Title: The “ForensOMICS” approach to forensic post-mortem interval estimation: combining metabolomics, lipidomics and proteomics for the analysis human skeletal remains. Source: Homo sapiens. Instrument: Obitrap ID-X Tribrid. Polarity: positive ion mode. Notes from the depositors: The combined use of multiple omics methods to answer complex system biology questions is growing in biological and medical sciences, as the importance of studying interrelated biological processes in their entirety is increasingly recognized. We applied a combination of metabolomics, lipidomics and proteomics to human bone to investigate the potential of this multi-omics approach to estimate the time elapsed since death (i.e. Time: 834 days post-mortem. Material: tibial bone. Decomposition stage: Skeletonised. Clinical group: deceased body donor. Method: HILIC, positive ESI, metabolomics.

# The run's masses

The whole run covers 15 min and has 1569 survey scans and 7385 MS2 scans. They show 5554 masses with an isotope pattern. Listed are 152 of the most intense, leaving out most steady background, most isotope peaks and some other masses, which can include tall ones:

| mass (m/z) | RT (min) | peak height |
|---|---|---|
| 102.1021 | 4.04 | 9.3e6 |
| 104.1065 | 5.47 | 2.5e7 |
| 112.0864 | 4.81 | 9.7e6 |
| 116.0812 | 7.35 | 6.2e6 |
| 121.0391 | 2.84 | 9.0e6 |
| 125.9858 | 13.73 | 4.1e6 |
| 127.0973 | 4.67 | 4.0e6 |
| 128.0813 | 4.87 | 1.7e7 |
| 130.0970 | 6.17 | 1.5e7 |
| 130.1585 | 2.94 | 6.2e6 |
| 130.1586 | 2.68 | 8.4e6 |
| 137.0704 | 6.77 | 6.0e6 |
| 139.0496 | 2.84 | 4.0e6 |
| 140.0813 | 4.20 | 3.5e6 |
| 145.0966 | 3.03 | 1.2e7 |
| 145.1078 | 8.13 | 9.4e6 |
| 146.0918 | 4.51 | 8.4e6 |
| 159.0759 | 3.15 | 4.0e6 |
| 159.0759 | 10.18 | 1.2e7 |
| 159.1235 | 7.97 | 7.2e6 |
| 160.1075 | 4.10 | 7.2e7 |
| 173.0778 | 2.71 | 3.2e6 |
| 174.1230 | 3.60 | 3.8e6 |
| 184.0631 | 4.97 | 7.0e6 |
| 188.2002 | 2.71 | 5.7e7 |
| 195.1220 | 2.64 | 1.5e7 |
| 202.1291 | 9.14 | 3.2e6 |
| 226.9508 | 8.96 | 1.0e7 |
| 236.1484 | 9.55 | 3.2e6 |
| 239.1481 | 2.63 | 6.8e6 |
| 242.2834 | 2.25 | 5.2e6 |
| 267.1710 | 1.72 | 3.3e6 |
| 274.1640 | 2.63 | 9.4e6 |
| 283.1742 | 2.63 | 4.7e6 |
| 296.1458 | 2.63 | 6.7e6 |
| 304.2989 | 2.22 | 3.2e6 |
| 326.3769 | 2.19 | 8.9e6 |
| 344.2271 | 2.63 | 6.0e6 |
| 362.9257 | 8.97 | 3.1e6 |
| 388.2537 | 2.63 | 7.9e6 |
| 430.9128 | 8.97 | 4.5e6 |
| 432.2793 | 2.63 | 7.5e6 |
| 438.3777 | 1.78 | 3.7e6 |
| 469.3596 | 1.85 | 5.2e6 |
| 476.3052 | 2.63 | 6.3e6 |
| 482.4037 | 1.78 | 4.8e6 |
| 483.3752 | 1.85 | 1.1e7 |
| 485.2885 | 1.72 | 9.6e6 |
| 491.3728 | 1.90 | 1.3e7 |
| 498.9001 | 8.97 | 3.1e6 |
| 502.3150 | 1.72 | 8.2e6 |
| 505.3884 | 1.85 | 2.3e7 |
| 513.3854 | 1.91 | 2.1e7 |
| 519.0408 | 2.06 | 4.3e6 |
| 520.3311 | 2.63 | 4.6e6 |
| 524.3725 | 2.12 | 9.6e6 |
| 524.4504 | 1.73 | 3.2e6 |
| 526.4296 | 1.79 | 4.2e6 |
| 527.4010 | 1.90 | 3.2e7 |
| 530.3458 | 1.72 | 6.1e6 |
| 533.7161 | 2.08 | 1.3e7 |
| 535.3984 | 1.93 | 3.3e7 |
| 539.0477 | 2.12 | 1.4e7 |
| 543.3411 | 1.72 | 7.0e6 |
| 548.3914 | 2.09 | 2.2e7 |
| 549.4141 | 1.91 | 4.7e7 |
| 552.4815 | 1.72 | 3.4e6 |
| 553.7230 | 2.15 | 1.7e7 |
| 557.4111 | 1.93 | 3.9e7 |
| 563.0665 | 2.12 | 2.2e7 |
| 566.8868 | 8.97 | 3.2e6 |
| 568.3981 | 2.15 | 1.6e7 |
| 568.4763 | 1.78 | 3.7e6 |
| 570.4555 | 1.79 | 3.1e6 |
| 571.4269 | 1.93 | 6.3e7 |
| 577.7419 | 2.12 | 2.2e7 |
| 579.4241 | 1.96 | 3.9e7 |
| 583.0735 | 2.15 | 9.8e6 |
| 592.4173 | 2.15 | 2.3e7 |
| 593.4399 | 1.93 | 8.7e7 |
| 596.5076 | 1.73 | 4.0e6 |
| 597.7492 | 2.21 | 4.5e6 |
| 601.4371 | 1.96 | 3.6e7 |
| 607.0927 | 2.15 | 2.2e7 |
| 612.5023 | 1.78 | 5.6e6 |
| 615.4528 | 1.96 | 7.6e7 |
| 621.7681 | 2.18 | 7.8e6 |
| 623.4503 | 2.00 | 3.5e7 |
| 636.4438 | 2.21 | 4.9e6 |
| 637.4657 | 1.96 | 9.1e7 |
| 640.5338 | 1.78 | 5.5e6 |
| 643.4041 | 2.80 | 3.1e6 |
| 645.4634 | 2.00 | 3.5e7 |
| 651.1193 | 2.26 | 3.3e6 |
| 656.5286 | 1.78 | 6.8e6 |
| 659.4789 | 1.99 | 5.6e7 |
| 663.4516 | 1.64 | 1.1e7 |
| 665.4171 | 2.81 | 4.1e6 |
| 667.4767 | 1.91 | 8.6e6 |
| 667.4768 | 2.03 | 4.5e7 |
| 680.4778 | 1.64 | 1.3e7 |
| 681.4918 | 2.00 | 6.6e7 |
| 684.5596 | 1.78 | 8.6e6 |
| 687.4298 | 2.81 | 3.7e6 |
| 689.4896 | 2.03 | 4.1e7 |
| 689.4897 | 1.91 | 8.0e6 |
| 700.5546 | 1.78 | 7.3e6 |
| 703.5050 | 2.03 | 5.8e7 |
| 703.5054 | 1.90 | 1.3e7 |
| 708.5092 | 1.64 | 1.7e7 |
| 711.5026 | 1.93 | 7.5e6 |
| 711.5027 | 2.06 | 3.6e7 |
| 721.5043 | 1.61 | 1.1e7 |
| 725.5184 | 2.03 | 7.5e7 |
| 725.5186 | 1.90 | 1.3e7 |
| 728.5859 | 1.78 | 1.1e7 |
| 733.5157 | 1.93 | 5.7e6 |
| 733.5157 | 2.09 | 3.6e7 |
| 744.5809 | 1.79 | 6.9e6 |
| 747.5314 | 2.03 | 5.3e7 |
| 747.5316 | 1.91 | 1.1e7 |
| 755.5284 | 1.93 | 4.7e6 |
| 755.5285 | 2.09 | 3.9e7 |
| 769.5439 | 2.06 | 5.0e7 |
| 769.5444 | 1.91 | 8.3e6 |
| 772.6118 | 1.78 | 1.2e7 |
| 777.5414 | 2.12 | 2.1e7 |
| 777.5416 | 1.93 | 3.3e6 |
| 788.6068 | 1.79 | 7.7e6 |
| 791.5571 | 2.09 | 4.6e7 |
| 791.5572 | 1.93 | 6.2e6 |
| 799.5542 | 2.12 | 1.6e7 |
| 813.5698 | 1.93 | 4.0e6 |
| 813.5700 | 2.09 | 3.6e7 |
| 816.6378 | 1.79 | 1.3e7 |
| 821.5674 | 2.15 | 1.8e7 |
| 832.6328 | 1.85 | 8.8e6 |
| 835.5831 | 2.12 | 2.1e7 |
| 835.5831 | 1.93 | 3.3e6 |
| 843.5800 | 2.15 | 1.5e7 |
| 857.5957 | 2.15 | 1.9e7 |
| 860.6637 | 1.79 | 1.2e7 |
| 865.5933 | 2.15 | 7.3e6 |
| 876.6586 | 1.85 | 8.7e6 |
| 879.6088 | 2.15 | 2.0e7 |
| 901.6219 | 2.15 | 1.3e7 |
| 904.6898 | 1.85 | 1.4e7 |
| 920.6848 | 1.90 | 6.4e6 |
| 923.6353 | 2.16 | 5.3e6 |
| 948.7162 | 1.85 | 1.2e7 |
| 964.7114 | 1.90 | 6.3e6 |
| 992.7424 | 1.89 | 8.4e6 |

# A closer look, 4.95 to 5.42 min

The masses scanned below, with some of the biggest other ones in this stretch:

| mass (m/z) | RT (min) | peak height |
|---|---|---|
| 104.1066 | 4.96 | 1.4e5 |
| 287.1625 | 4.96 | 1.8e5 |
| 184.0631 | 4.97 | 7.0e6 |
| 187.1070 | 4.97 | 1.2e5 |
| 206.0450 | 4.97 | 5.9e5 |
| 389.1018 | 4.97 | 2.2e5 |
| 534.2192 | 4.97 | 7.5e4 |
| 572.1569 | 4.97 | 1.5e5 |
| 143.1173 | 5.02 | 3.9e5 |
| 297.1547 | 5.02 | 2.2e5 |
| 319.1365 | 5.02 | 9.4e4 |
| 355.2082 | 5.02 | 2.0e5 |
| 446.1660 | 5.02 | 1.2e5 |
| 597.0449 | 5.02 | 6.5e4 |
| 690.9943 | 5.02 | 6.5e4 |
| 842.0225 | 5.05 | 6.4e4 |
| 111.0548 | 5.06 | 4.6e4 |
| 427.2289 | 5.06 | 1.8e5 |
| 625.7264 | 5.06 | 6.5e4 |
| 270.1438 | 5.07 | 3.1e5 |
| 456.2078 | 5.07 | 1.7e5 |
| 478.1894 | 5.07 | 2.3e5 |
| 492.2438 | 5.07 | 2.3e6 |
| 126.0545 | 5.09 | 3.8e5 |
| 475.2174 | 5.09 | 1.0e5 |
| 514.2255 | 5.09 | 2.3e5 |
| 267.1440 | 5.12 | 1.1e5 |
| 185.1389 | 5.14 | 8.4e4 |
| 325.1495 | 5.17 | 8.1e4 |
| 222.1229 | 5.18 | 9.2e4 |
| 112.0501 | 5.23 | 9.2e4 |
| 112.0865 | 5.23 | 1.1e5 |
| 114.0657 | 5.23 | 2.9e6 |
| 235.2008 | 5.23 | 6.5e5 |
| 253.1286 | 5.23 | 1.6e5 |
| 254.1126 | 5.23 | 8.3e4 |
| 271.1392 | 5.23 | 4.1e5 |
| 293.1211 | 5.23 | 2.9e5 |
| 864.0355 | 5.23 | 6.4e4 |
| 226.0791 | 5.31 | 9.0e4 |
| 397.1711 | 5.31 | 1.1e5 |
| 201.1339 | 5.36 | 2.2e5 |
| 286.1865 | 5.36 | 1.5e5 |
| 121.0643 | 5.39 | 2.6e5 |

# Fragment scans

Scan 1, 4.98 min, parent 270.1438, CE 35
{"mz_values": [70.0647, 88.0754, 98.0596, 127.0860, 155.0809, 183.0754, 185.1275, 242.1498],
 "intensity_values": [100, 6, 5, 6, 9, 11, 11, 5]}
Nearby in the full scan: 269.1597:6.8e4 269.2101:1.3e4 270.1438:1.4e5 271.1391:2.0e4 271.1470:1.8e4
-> Ion C12H20N3O4+, likely [M+H]+ of C12H19N3O4; structure open.
Peak formulas, by exact mass:
m/z 185.1275 C9H17N2O2+ loss of C3H3NO2
m/z 183.0754 C8H11N2O3+ loss of C4H9NO
m/z 155.0809 C7H11N2O2+
m/z 127.0860 C6H11N2O+
m/z 98.0596 C5H8NO+
m/z 88.0754 C4H10NO+
m/z 70.0647 C4H8N+

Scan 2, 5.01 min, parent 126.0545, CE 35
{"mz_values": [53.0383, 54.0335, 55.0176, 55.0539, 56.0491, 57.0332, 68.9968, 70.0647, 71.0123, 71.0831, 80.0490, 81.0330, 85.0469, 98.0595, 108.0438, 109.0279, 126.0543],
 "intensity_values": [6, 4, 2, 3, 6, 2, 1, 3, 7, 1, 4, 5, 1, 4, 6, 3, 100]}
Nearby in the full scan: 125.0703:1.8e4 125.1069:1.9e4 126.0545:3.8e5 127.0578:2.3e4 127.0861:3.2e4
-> The ion is C6H8NO2+.
Peak formulas, by exact mass:
m/z 126.0543 precursor
m/z 109.0279 C6H5O2+ loss of NH3
m/z 108.0438 C6H6NO+ loss of H2O
m/z 98.0595 C5H8NO+ loss of CO
m/z 81.0330 C5H5O+ loss of CH3NO
m/z 80.0490 C5H6N+ loss of CH2O2
m/z 71.0123 C3H3O2+ loss of C3H5N
m/z 70.0647 C4H8N+ loss of C2O2
m/z 68.9968 C3HO2+ loss of C3H7N
m/z 57.0332 C3H5O+ loss of C3H3NO
m/z 56.0491 C3H6N+ loss of C3H2O2
m/z 55.0539 C4H7+ loss of C2HNO2
m/z 55.0176 C3H3O+ loss of C3H5NO
m/z 54.0335 C3H4N+ loss of C3H4O2
m/z 53.0383 C4H5+ loss of C2H3NO2

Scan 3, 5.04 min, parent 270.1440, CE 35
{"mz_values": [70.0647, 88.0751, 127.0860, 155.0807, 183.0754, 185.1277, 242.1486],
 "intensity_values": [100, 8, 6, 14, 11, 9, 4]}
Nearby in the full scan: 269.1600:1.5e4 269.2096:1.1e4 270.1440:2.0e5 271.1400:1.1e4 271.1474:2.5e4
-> Ion C12H20N3O4+, likely [M+H]+ of C12H19N3O4; structure open.
Peak formulas, by exact mass:
m/z 242.1486 C11H20N3O3+ loss of CO
m/z 185.1277 C9H17N2O2+ loss of C3H3NO2
m/z 183.0754 C8H11N2O3+ loss of C4H9NO
m/z 155.0807 C7H11N2O2+
m/z 127.0860 C6H11N2O+
m/z 88.0751 C4H10NO+
m/z 70.0647 C4H8N+

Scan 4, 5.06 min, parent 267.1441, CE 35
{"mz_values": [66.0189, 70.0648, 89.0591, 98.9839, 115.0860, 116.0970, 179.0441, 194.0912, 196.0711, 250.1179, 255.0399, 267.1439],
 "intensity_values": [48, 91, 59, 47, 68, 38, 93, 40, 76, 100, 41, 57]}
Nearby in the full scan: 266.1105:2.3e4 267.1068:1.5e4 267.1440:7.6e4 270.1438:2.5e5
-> Tentative composition C12H19N4O3+.
Peak formulas, by exact mass:
m/z 267.1439 precursor
m/z 250.1179 C12H16N3O3+ loss of NH3
m/z 196.0711 C8H10N3O3+ loss of C4H9N
m/z 194.0912 C9H12N3O2+ loss of C3H7NO
m/z 179.0441 C8H7N2O3+ loss of C4H12N2
m/z 115.0860 C5H11N2O+
m/z 70.0648 C4H8N+

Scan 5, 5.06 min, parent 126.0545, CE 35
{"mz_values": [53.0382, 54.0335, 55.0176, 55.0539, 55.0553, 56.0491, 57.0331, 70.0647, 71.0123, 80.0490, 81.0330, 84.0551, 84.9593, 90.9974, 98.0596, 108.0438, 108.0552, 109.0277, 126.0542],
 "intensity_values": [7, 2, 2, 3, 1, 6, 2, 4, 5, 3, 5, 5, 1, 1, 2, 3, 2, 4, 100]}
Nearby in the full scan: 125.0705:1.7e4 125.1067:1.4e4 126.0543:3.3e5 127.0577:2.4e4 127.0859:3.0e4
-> Ion C6H8NO2+, likely [M+H]+ of C6H7NO2; structure open.
Ranked candidates for C6H7NO2 [M+H]+:
2-methyl-4H-1,4-oxazepin-5-one, CC1=CNC(=O)C=CO1, p=0.06
Cc1occc(=O)c1N (in silico), p=0.04
Cc1c(N)occc1=O (in silico), p=0.03
not listed, p=0.87
Peak formulas, by exact mass:
m/z 126.0542 precursor
m/z 109.0277 C6H5O2+ loss of NH3
m/z 108.0438 C6H6NO+ loss of H2O
m/z 98.0596 C5H8NO+ loss of CO
m/z 81.0330 C5H5O+ loss of CH3NO
m/z 80.0490 C5H6N+ loss of CH2O2
m/z 71.0123 C3H3O2+ loss of C3H5N
m/z 70.0647 C4H8N+ loss of C2O2
m/z 57.0331 C3H5O+ loss of C3H3NO
m/z 56.0491 C3H6N+ loss of C3H2O2
m/z 55.0539 C4H7+ loss of C2HNO2
m/z 55.0176 C3H3O+ loss of C3H5NO
m/z 54.0335 C3H4N+ loss of C3H4O2
m/z 53.0382 C4H5+ loss of C2H3NO2

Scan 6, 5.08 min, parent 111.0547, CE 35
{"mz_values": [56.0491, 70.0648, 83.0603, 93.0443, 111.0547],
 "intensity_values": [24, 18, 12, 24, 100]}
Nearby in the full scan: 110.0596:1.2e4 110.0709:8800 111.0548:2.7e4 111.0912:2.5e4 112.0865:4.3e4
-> Ion C5H7N2O+, likely [M+H]+ of C5H6N2O; structure open.
Ranked candidates for C5H6N2O [M+H]+:
1-Acetylimidazole, CC(=O)n1ccnc1, p=0.48
3-methyl-1H-pyridazin-6-one, Cc1ccc(=O)[nH]n1, p=0.06
3-amino-1H-pyridin-2-one, Nc1ccc[nH]c1=O, p=0.03
not listed, p=0.43
Peak formulas, by exact mass:
m/z 111.0547 precursor
m/z 93.0443 C5H5N2+ loss of H2O
m/z 83.0603 C4H7N2+ loss of CO
m/z 56.0491 C3H6N+ loss of C2HNO

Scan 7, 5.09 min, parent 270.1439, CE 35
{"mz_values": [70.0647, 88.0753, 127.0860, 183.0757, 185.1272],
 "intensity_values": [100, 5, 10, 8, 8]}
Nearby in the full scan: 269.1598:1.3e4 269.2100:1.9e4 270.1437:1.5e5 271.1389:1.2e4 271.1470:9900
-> Ion C12H20N3O4+, likely [M+H]+ of C12H19N3O4; structure open.
Peak formulas, by exact mass:
m/z 185.1272 C9H17N2O2+ loss of C3H3NO2
m/z 183.0757 C8H11N2O3+ loss of C4H9NO
m/z 127.0860 C6H11N2O+
m/z 88.0753 C4H10NO+
m/z 70.0647 C4H8N+

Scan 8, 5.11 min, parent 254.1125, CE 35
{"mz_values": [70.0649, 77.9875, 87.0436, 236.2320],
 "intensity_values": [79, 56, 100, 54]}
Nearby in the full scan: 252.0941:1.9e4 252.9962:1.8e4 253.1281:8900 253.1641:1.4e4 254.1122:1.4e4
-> The ion is C11H16N3O4+.
Ranked candidates for C11H15N3O4 [M+H]+:
O=C(O)CCCC(=O)NC1(c2ncon2)CCC1, p=0.15
not listed, p=0.85
Peak formulas, by exact mass:
m/z 87.0436 C4H7O2+
m/z 70.0649 C4H8N+

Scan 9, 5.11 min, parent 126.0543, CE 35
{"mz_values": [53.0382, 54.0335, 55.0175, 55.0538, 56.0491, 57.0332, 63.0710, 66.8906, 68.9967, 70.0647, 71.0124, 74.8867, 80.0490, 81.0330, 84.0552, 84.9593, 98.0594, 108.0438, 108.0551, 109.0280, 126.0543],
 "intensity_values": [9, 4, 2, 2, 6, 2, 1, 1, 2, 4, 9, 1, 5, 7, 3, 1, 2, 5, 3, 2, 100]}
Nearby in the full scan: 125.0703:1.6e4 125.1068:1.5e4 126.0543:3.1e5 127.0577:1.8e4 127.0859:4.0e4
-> The ion is C6H8NO2+.
Peak formulas, by exact mass:
m/z 126.0543 precursor
m/z 109.0280 C6H5O2+ loss of NH3
m/z 108.0438 C6H6NO+ loss of H2O
m/z 98.0594 C5H8NO+ loss of CO
m/z 81.0330 C5H5O+ loss of CH3NO
m/z 80.0490 C5H6N+ loss of CH2O2
m/z 71.0124 C3H3O2+ loss of C3H5N
m/z 70.0647 C4H8N+ loss of C2O2
m/z 68.9967 C3HO2+ loss of C3H7N
m/z 57.0332 C3H5O+ loss of C3H3NO
m/z 56.0491 C3H6N+ loss of C3H2O2
m/z 55.0538 C4H7+ loss of C2HNO2
m/z 55.0175 C3H3O+ loss of C3H5NO
m/z 54.0335 C3H4N+ loss of C3H4O2
m/z 53.0382 C4H5+ loss of C2H3NO2

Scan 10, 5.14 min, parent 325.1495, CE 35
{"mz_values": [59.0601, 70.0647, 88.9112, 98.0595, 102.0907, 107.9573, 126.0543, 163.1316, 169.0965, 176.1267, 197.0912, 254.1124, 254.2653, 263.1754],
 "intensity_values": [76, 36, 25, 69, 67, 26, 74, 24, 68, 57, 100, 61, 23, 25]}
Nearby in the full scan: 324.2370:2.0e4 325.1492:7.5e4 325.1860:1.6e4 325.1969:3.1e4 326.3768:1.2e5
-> The ion is C14H21N4O5+.
Peak formulas, by exact mass:
m/z 254.1124 C11H16N3O4+ loss of C3H5NO
m/z 197.0912 C9H13N2O3+
m/z 176.1267 C8H18NO3+
m/z 169.0965 C8H13N2O2+
m/z 126.0543 C6H8NO2+
m/z 102.0907 C5H12NO+
m/z 98.0595 C5H8NO+
m/z 70.0647 C4H8N+
m/z 59.0601 C2H7N2+

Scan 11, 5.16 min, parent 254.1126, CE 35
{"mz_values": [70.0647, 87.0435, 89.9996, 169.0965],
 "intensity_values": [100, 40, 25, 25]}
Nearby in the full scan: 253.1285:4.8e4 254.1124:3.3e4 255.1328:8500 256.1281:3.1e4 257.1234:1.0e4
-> The ion is C11H16N3O4+.
Peak formulas, by exact mass:
m/z 169.0965 C8H13N2O2+ loss of C3H3NO2
m/z 87.0435 C4H7O2+
m/z 70.0647 C4H8N+

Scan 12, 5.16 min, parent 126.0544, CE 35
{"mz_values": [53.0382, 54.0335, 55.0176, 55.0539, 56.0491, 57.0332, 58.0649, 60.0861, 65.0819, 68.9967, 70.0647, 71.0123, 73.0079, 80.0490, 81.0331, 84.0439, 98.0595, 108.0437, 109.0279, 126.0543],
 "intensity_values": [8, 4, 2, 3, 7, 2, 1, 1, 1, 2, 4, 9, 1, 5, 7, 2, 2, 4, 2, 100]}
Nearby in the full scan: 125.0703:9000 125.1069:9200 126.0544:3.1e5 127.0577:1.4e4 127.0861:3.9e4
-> The ion is C6H8NO2+.
Peak formulas, by exact mass:
m/z 126.0543 precursor
m/z 109.0279 C6H5O2+ loss of NH3
m/z 108.0437 C6H6NO+ loss of H2O
m/z 98.0595 C5H8NO+ loss of CO
m/z 84.0439 C4H6NO+ loss of C2H2O
m/z 81.0331 C5H5O+ loss of CH3NO
m/z 80.0490 C5H6N+ loss of CH2O2
m/z 71.0123 C3H3O2+ loss of C3H5N
m/z 70.0647 C4H8N+ loss of C2O2
m/z 68.9967 C3HO2+ loss of C3H7N
m/z 57.0332 C3H5O+ loss of C3H3NO
m/z 56.0491 C3H6N+ loss of C3H2O2
m/z 55.0539 C4H7+ loss of C2HNO2
m/z 55.0176 C3H3O+ loss of C3H5NO
m/z 54.0335 C3H4N+ loss of C3H4O2
m/z 53.0382 C4H5+ loss of C2H3NO2

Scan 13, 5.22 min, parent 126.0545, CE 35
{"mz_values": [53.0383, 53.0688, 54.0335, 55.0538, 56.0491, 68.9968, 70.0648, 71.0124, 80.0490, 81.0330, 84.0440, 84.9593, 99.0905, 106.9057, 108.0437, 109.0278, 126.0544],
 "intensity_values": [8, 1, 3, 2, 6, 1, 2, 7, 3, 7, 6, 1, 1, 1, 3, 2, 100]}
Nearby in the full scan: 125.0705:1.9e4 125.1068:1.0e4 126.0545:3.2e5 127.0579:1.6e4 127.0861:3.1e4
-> Ion C6H8NO2+, likely [M+H]+ of C6H7NO2; structure open.
Ranked candidates for C6H7NO2 [M+H]+:
2-methyl-4H-1,4-oxazepin-5-one, CC1=CNC(=O)C=CO1, p=0.06
Cc1occc(=O)c1N (in silico), p=0.04
Cc1c(N)occc1=O (in silico), p=0.03
not listed, p=0.87
Peak formulas, by exact mass:
m/z 126.0544 precursor
m/z 109.0278 C6H5O2+ loss of NH3
m/z 108.0437 C6H6NO+ loss of H2O
m/z 84.0440 C4H6NO+ loss of C2H2O
m/z 81.0330 C5H5O+ loss of CH3NO
m/z 80.0490 C5H6N+ loss of CH2O2
m/z 71.0124 C3H3O2+ loss of C3H5N
m/z 70.0648 C4H8N+ loss of C2O2
m/z 68.9968 C3HO2+ loss of C3H7N
m/z 56.0491 C3H6N+ loss of C3H2O2
m/z 55.0538 C4H7+ loss of C2HNO2
m/z 54.0335 C3H4N+ loss of C3H4O2
m/z 53.0383 C4H5+ loss of C2H3NO2

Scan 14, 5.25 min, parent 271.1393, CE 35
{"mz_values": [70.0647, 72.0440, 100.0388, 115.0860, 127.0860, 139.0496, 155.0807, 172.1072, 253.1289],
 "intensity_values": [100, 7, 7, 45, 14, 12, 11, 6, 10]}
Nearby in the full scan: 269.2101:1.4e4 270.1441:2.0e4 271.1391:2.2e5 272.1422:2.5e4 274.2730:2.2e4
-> Ion C11H19N4O4+, likely [M+H]+ of C11H18N4O4; structure open.
Ranked candidates for C11H18N4O4 [M+H]+:
CC(=O)NCC(=O)NCC(=O)N1CCCC1C(N)=O (in silico), p=0.19
not listed, p=0.81
Peak formulas, by exact mass:
m/z 253.1289 C11H17N4O3+ loss of H2O
m/z 172.1072 C7H14N3O2+ loss of C4H5NO2
m/z 155.0807 C7H11N2O2+
m/z 139.0496 C6H7N2O2+
m/z 127.0860 C6H11N2O+
m/z 115.0860 C5H11N2O+
m/z 100.0388 C4H6NO2+
m/z 72.0440 C3H6NO+
m/z 70.0647 C4H8N+

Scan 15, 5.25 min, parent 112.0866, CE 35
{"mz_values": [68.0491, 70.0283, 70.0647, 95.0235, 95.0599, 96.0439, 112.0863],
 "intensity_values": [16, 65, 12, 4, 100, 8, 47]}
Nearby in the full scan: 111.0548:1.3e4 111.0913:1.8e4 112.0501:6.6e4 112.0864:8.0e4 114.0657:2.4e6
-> Ion C5H10N3+, likely [M+H]+ of C5H9N3; structure open.
Ranked candidates for C5H9N3 [M+H]+:
Histamine, NCCc1c[nH]cn1, p=0.46
not listed, p=0.54
Peak formulas, by exact mass:
m/z 112.0863 precursor
m/z 95.0599 C5H7N2+ loss of NH3
m/z 70.0647 C4H8N+ loss of CH2N2
m/z 68.0491 C4H6N+ loss of CH4N2

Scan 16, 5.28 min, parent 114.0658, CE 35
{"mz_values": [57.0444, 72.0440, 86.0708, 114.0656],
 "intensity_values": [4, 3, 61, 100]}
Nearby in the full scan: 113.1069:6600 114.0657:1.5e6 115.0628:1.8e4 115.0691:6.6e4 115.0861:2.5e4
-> Ion C4H8N3O+, likely [M+H]+ of C4H7N3O; structure open.
Ranked candidates for C4H7N3O [M+H]+:
Creatinine, Cn1cc(O)nc1N, p=0.35
not listed, p=0.65
Peak formulas, by exact mass:
m/z 114.0656 precursor
m/z 86.0708 C3H8N3+ loss of CO
m/z 72.0440 C3H6NO+ loss of CH2N2
m/z 57.0444 C2H5N2+ loss of C2H3NO

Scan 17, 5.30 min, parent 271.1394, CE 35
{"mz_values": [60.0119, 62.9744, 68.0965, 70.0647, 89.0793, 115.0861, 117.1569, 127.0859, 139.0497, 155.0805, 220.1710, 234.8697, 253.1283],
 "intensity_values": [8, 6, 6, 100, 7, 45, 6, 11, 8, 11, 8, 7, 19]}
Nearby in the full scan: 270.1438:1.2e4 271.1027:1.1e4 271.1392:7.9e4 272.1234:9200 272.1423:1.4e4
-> Ion C11H19N4O4+, likely [M+H]+ of C11H18N4O4; structure open.
Ranked candidates for C11H18N4O4 [M+H]+:
CC(=O)NCC(=O)NCC(=O)N1CCCC1C(N)=O (in silico), p=0.19
not listed, p=0.81
Peak formulas, by exact mass:
m/z 253.1283 C11H17N4O3+ loss of H2O
m/z 155.0805 C7H11N2O2+
m/z 139.0497 C6H7N2O2+
m/z 127.0859 C6H11N2O+
m/z 115.0861 C5H11N2O+
m/z 70.0647 C4H8N+

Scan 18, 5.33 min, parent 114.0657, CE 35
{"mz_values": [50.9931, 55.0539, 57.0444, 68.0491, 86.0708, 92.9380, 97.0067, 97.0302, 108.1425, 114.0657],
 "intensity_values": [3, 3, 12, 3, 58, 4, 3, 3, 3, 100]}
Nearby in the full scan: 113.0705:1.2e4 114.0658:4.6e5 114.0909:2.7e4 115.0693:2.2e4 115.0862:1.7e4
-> Ion C4H8N3O+, likely [M+H]+ of C4H7N3O; structure open.
Ranked candidates for C4H7N3O [M+H]+:
2-amino-3-methylimidazol-4-ol, Cn1c(O)cnc1N, p=0.12
Creatinine, CN1CC(=O)NC1=N, p=0.05
not listed, p=0.83
Peak formulas, by exact mass:
m/z 114.0657 precursor
m/z 86.0708 C3H8N3+ loss of CO
m/z 57.0444 C2H5N2+ loss of C2H3NO

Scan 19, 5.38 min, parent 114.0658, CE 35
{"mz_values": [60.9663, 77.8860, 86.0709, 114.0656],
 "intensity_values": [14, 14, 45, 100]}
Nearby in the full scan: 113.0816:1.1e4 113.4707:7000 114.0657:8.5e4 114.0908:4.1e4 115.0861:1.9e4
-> Ion C4H8N3O+, likely [M+H]+ of C4H7N3O; structure open.
Ranked candidates for C4H7N3O [M+H]+:
Creatinine, CN1CC(=O)NC1=N, p=0.34
not listed, p=0.66
Peak formulas, by exact mass:
m/z 114.0656 precursor
m/z 86.0709 C3H8N3+ loss of CO

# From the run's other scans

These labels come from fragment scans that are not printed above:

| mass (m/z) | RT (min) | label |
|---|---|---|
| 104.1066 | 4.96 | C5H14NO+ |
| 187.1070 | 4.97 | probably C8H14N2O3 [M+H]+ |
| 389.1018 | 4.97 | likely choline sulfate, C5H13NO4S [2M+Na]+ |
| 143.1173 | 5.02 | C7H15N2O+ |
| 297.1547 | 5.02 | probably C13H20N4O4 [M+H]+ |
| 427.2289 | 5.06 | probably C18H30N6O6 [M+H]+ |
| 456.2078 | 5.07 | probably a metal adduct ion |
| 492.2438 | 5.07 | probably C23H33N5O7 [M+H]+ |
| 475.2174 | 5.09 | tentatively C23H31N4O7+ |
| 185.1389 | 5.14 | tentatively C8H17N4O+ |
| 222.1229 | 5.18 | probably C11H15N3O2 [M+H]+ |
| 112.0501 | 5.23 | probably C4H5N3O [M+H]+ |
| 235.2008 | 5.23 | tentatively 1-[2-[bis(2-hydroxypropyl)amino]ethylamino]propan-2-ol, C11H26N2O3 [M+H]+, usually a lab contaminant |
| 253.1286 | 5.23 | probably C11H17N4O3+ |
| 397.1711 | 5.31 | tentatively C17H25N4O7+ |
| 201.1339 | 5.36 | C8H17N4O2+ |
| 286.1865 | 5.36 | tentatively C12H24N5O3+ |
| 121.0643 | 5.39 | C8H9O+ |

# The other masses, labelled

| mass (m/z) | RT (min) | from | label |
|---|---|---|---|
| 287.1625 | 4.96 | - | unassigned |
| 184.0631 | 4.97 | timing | probably [M+H]+ of the molecule that gives 389.1018 (likely choline sulfate) |
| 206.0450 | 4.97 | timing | probably [M+Na]+ of the molecule that gives 389.1018 (likely choline sulfate) |
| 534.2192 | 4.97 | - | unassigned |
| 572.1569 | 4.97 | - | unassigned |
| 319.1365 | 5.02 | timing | probably [M+Na]+ of the molecule that gives 297.1547 (C13H20N4O4) |
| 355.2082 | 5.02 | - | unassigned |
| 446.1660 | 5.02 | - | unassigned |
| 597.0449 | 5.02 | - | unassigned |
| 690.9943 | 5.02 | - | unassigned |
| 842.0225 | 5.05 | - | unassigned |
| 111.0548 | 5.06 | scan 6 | probably C5H6N2O [M+H]+ |
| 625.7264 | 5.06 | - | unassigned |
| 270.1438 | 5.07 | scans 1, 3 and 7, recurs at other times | probably C12H19N3O4 [M+H]+ (perhaps background, or a peak's tail) |
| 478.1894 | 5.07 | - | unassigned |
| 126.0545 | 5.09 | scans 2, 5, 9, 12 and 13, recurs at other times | probably C6H7NO2 [M+H]+ (perhaps background, or a peak's tail) |
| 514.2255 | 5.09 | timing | probably [M+Na]+ of the molecule that gives 492.2438 (C23H33N5O7) |
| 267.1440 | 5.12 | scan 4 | tentatively C12H19N4O3+ |
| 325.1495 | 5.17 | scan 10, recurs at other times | C14H21N4O5+ (perhaps background, or a peak's tail) |
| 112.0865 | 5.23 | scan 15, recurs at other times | probably C5H9N3 [M+H]+ (perhaps background, or a peak's tail) |
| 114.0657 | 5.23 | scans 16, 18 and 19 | probably C4H7N3O [M+H]+ |
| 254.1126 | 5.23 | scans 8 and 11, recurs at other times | C11H16N3O4+ (perhaps background, or a peak's tail) |
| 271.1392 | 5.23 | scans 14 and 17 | probably C11H18N4O4 [M+H]+ |
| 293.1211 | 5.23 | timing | probably [M+Na]+ of the molecule that gives 271.1392 (C11H18N4O4) |
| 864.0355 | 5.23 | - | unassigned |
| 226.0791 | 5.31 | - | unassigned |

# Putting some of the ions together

- At 4.97 min, 3 masses probably come from one molecule, likely choline sulfate (C5H13NO4S): 389.1018 [2M+Na]+, 184.0631 [M+H]+ and 206.0450 [M+Na]+.
- At 5.02 min, 2 masses probably come from one molecule, C13H20N4O4: 297.1547 [M+H]+ and 319.1365 [M+Na]+.
- At 5.07 min, 2 masses probably come from one molecule, C23H33N5O7: 492.2438 [M+H]+ and 514.2255 [M+Na]+.
- At 5.23 min, 2 masses probably come from one molecule, C11H18N4O4: 271.1392 [M+H]+ and 293.1211 [M+Na]+.